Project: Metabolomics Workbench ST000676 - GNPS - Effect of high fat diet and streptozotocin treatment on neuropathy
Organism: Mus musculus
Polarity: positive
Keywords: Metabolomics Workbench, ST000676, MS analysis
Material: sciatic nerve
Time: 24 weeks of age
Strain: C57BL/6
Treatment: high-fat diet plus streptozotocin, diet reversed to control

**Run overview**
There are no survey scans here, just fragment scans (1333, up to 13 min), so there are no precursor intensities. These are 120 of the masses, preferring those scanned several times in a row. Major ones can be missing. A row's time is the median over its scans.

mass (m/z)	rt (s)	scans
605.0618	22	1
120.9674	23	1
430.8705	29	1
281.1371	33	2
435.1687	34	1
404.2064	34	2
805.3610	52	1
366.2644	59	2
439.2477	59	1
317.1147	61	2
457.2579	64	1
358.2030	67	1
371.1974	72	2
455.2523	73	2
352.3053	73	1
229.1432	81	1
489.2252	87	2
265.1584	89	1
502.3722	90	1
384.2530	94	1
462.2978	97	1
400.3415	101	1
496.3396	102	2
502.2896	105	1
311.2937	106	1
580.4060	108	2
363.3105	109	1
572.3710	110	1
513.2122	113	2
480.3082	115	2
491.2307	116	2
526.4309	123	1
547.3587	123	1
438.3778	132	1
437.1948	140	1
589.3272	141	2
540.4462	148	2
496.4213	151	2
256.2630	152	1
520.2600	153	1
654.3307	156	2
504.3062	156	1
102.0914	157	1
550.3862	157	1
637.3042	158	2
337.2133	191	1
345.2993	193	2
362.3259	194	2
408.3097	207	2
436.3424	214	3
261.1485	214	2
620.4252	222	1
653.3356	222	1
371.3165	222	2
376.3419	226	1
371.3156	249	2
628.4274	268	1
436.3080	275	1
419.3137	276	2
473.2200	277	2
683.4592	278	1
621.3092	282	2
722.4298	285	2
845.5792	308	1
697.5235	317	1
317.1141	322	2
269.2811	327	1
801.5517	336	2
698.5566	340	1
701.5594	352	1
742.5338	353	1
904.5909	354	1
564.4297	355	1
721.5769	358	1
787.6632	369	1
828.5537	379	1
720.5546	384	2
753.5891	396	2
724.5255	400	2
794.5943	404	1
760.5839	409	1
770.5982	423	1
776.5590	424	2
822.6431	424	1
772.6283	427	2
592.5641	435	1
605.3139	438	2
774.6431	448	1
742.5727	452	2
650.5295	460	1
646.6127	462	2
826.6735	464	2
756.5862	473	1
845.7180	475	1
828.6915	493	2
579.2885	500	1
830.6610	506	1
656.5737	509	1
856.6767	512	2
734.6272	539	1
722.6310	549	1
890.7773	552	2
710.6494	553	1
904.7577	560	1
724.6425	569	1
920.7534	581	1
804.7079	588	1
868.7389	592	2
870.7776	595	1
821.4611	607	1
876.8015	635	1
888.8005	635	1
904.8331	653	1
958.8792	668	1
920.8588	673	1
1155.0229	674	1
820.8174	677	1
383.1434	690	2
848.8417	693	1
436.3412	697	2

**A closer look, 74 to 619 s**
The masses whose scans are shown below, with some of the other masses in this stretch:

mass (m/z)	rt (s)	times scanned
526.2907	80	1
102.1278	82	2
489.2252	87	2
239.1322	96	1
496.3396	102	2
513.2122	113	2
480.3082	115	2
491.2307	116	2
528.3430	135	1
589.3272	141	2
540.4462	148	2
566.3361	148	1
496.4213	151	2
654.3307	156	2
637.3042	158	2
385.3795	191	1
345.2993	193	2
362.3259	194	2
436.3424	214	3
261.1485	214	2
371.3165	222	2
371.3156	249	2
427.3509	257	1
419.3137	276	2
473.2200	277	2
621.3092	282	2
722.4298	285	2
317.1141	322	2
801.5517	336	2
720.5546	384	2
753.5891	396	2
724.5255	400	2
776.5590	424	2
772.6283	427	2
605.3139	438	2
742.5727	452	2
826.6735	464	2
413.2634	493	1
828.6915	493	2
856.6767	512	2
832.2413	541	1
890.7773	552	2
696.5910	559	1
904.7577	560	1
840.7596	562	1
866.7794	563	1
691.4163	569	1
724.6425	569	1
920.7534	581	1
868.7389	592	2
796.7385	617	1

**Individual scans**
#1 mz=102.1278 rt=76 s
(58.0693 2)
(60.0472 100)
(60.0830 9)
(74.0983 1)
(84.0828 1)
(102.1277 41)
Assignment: Ion formula probably C6H16N+.

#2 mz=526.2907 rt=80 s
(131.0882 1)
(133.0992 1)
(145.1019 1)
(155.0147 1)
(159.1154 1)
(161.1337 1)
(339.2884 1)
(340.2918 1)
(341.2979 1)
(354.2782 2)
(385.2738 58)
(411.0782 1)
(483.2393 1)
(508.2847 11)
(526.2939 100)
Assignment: Fragments are those of a lysophosphatidylethanolamine. Mass fits LPE 22:6, C27H44NO7P, as [M+H]+.
Fragment ions:
385.2738 C25H37O3+
508.2847 C27H43NO6P+
526.2939 C27H45NO7P+ precursor

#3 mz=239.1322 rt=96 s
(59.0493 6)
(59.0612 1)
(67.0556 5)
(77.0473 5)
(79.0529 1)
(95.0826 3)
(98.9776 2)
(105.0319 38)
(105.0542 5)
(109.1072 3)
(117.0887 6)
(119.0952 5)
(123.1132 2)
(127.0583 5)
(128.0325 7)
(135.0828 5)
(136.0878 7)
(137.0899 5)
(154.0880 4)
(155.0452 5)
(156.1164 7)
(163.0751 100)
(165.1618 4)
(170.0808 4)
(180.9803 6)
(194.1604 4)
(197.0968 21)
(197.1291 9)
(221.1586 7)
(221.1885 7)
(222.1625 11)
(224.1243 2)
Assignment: Small ions: 59.0493 C3H7O+.

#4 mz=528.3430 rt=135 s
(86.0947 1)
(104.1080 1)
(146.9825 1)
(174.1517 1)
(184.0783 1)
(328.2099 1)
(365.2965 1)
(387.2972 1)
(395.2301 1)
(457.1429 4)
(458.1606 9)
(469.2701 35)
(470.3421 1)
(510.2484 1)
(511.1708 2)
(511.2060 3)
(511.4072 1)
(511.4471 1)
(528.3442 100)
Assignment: Ion formula probably C26H52NNaO6P+. This scan alone may not settle the call.
Fragment ions:
469.2701 C23H43NaO6P+
528.3442 C26H52NNaO6P+ precursor

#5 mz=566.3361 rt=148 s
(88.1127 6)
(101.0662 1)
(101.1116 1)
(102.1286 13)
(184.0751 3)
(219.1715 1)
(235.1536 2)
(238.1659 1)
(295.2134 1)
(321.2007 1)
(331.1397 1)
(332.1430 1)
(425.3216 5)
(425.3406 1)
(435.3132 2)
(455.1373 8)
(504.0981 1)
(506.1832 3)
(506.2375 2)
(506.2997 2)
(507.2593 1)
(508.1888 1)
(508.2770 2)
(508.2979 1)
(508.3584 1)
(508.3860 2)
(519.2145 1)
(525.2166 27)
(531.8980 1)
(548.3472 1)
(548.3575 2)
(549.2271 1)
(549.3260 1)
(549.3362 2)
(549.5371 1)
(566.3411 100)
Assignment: Small ions: 102.1286 C6H16N+, 88.1127 C5H14N+.

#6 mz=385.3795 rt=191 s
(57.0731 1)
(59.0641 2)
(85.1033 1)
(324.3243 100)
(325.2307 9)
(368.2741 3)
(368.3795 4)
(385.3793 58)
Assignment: Tentative formulas, best first: C23H49N2O2+, score 0.14.

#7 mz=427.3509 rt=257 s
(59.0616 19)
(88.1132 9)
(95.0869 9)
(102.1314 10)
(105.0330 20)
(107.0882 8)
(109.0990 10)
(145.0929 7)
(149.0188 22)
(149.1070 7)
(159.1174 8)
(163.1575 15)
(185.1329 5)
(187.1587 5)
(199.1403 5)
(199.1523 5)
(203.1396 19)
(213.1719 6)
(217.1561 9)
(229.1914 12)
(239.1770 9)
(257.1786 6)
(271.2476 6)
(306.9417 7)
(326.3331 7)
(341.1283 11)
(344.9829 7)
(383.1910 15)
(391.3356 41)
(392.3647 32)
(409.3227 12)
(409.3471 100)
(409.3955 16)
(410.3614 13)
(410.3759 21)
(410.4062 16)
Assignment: Small ions: 159.1174 C12H15+, 149.1070 C9H13N2+.

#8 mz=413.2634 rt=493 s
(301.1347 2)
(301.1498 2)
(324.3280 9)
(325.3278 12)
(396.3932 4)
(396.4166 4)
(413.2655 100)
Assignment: Ion formula probably C24H38NaO4+. May be an in-source fragment.

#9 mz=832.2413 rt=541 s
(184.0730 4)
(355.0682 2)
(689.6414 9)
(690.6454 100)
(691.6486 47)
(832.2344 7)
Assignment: Reads as siloxane background ion. This scan alone may not settle the call.

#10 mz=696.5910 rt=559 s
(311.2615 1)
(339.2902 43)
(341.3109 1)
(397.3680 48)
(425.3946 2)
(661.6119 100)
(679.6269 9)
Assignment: Ion formula probably C45H78NO4+. This scan alone may not settle the call.

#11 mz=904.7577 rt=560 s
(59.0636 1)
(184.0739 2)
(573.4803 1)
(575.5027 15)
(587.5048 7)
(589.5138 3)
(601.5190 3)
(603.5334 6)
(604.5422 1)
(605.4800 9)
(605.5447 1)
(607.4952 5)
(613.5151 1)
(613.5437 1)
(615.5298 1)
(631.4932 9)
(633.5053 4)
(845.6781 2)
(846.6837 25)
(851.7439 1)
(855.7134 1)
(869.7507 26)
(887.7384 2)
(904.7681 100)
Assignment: Ion formula probably C55H102NO8+. The call may need more than this one scan.
Fragment ions:
575.5027 C37H67O4+
587.5048 C38H67O4+
601.5190 C39H69O4+
603.5334 C39H71O4+
605.4800 C37H65O6+
607.4952 C37H67O6+
631.4932 C39H67O6+
846.6837 C51H92NO8+
869.7507 C55H99NO6+•
887.7384 C55H99O8+
904.7681 C55H102NO8+ precursor

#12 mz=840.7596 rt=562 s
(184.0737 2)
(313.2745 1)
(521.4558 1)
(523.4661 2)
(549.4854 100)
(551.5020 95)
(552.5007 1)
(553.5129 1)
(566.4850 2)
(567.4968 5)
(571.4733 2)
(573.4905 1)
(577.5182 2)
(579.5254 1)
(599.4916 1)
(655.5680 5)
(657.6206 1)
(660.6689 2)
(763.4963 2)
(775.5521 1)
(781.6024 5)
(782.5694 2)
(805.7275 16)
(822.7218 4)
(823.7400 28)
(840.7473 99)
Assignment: Ion formula probably C51H102NO7+. This scan alone may not settle the call.
Fragment ions:
551.5020 C35H67O4+
567.4968 C35H67O5+
805.7275 C51H97O6+
823.7400 C51H99O7+

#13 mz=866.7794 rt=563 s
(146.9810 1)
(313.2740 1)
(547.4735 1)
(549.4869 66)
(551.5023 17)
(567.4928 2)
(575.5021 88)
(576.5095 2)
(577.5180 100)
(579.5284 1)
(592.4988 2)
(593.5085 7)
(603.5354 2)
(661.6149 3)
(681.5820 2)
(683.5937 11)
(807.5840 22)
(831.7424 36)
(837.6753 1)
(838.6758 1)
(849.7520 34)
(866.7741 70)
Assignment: C53H104NO7+; most likely C53H100O7 as [M+NH4]+. No structure assigned. Class: Glycerolipids.
Fragment ions:
549.4869 C35H65O4+
551.5023 C35H67O4+
577.5180 C37H69O4+
831.7424 C53H99O6+
849.7520 C53H101O7+
866.7741 C53H104NO7+ precursor

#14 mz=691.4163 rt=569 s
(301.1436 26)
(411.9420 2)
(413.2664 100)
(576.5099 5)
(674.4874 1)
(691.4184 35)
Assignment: Ion formula probably C40H60NaO8+.
Fragment ions:
301.1436 C18H21O4+
691.4184 C40H60NaO8+ precursor

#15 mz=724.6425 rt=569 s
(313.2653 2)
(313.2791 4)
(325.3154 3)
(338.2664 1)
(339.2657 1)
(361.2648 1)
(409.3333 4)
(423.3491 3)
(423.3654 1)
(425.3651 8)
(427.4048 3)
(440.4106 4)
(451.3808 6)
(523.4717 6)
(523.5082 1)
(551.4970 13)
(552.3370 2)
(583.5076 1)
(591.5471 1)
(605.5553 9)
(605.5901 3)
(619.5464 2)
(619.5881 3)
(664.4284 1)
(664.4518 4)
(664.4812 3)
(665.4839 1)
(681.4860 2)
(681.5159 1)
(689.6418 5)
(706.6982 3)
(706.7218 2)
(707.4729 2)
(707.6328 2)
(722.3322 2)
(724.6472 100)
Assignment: Ion formula C44H86NO6+; adduct and structure open. This scan alone may not settle the call.

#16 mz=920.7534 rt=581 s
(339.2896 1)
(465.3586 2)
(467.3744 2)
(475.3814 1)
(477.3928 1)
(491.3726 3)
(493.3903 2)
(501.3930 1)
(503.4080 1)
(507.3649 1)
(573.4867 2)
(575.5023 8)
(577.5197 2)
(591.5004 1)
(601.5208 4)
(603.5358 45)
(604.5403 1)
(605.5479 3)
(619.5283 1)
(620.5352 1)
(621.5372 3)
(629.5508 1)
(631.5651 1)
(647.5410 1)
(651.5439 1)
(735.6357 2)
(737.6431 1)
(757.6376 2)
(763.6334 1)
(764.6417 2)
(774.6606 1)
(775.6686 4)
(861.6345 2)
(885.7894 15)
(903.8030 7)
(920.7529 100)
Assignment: Ion formula probably C55H102NO9+.
Fragment ions:
465.3586 C28H49O5+
491.3726 C30H51O5+
493.3903 C30H53O5+
575.5023 C37H67O4+
577.5197 C37H69O4+
601.5208 C39H69O4+
603.5358 C39H71O4+
605.5479 C39H73O4+
757.6376 C48H85O6+
764.6417 C46H86NO7+
920.7529 C55H102NO9+ precursor

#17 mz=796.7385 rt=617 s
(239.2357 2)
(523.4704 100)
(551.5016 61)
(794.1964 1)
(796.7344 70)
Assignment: Ion formula probably C49H98NO6+.
Fragment ions:
523.4704 C33H63O4+
551.5016 C35H67O4+
796.7344 C49H98NO6+ precursor

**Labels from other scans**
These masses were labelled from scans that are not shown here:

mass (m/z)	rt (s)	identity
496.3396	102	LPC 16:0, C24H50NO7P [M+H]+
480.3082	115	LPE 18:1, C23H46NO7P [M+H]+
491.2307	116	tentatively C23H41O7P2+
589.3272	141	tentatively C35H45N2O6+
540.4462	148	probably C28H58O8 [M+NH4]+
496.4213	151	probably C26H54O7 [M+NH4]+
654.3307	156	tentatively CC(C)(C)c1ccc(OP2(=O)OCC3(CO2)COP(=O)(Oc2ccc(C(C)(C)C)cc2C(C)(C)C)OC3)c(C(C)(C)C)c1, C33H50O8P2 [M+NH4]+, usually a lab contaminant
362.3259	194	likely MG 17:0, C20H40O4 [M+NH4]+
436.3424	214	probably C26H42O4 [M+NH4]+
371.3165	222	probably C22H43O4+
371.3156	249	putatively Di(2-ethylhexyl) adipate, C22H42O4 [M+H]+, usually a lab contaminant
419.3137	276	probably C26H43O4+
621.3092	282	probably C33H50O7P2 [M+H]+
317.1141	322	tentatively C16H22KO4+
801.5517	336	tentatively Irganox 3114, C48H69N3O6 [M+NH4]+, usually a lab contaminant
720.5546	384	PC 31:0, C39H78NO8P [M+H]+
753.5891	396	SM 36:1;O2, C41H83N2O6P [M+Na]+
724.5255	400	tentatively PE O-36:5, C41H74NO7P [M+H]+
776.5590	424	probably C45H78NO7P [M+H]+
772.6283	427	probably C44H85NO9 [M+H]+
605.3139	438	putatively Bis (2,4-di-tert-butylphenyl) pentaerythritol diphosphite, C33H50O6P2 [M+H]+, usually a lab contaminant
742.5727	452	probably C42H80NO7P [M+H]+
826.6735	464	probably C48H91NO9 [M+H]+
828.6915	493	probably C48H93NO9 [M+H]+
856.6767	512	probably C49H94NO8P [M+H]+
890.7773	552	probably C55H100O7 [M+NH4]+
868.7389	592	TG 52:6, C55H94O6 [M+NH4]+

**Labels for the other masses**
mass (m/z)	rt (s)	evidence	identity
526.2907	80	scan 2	LPE 22:6, C27H44NO7P [M+H]+
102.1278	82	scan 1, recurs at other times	tentatively C6H16N+ (perhaps background, or a peak's tail)
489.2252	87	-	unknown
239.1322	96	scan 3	unknown
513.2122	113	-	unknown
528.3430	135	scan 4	tentatively C26H52NNaO6P+
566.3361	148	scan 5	unknown
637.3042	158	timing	probably [M+H]+ of the molecule that gives 654.3307 (C33H50O8P2), usually a lab contaminant
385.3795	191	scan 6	unknown
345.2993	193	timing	probably [M+H]+ of the molecule that gives 362.3259 (likely MG 17:0)
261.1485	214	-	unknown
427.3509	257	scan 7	unknown
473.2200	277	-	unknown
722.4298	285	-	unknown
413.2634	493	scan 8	tentatively C24H38NaO4+
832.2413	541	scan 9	probably a siloxane background ion
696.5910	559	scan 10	tentatively C45H78NO4+
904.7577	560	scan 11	tentatively C55H102NO8+
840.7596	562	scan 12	tentatively C51H102NO7+
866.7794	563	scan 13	probably C53H100O7 [M+NH4]+
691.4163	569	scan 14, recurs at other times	tentatively C40H60NaO8+ (perhaps background, or a peak's tail)
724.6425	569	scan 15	probably C44H86NO6+
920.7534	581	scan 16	tentatively C55H102NO9+
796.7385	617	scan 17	tentatively C49H98NO6+

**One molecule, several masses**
- At 156 s, 2 masses probably come from one molecule, tentatively CC(C)(C)c1ccc(OP2(=O)OCC3(CO2)COP(=O)(Oc2ccc(C(C)(C)C)cc2C(C)(C)C)OC3)c(C(C)(C)C)c1 (C33H50O8P2), usually a lab contaminant: 654.3307 [M+NH4]+ and 637.3042 [M+H]+.
- At 194 s, 2 masses probably come from one molecule, likely MG 17:0 (C20H40O4): 362.3259 [M+NH4]+ and 345.2993 [M+H]+.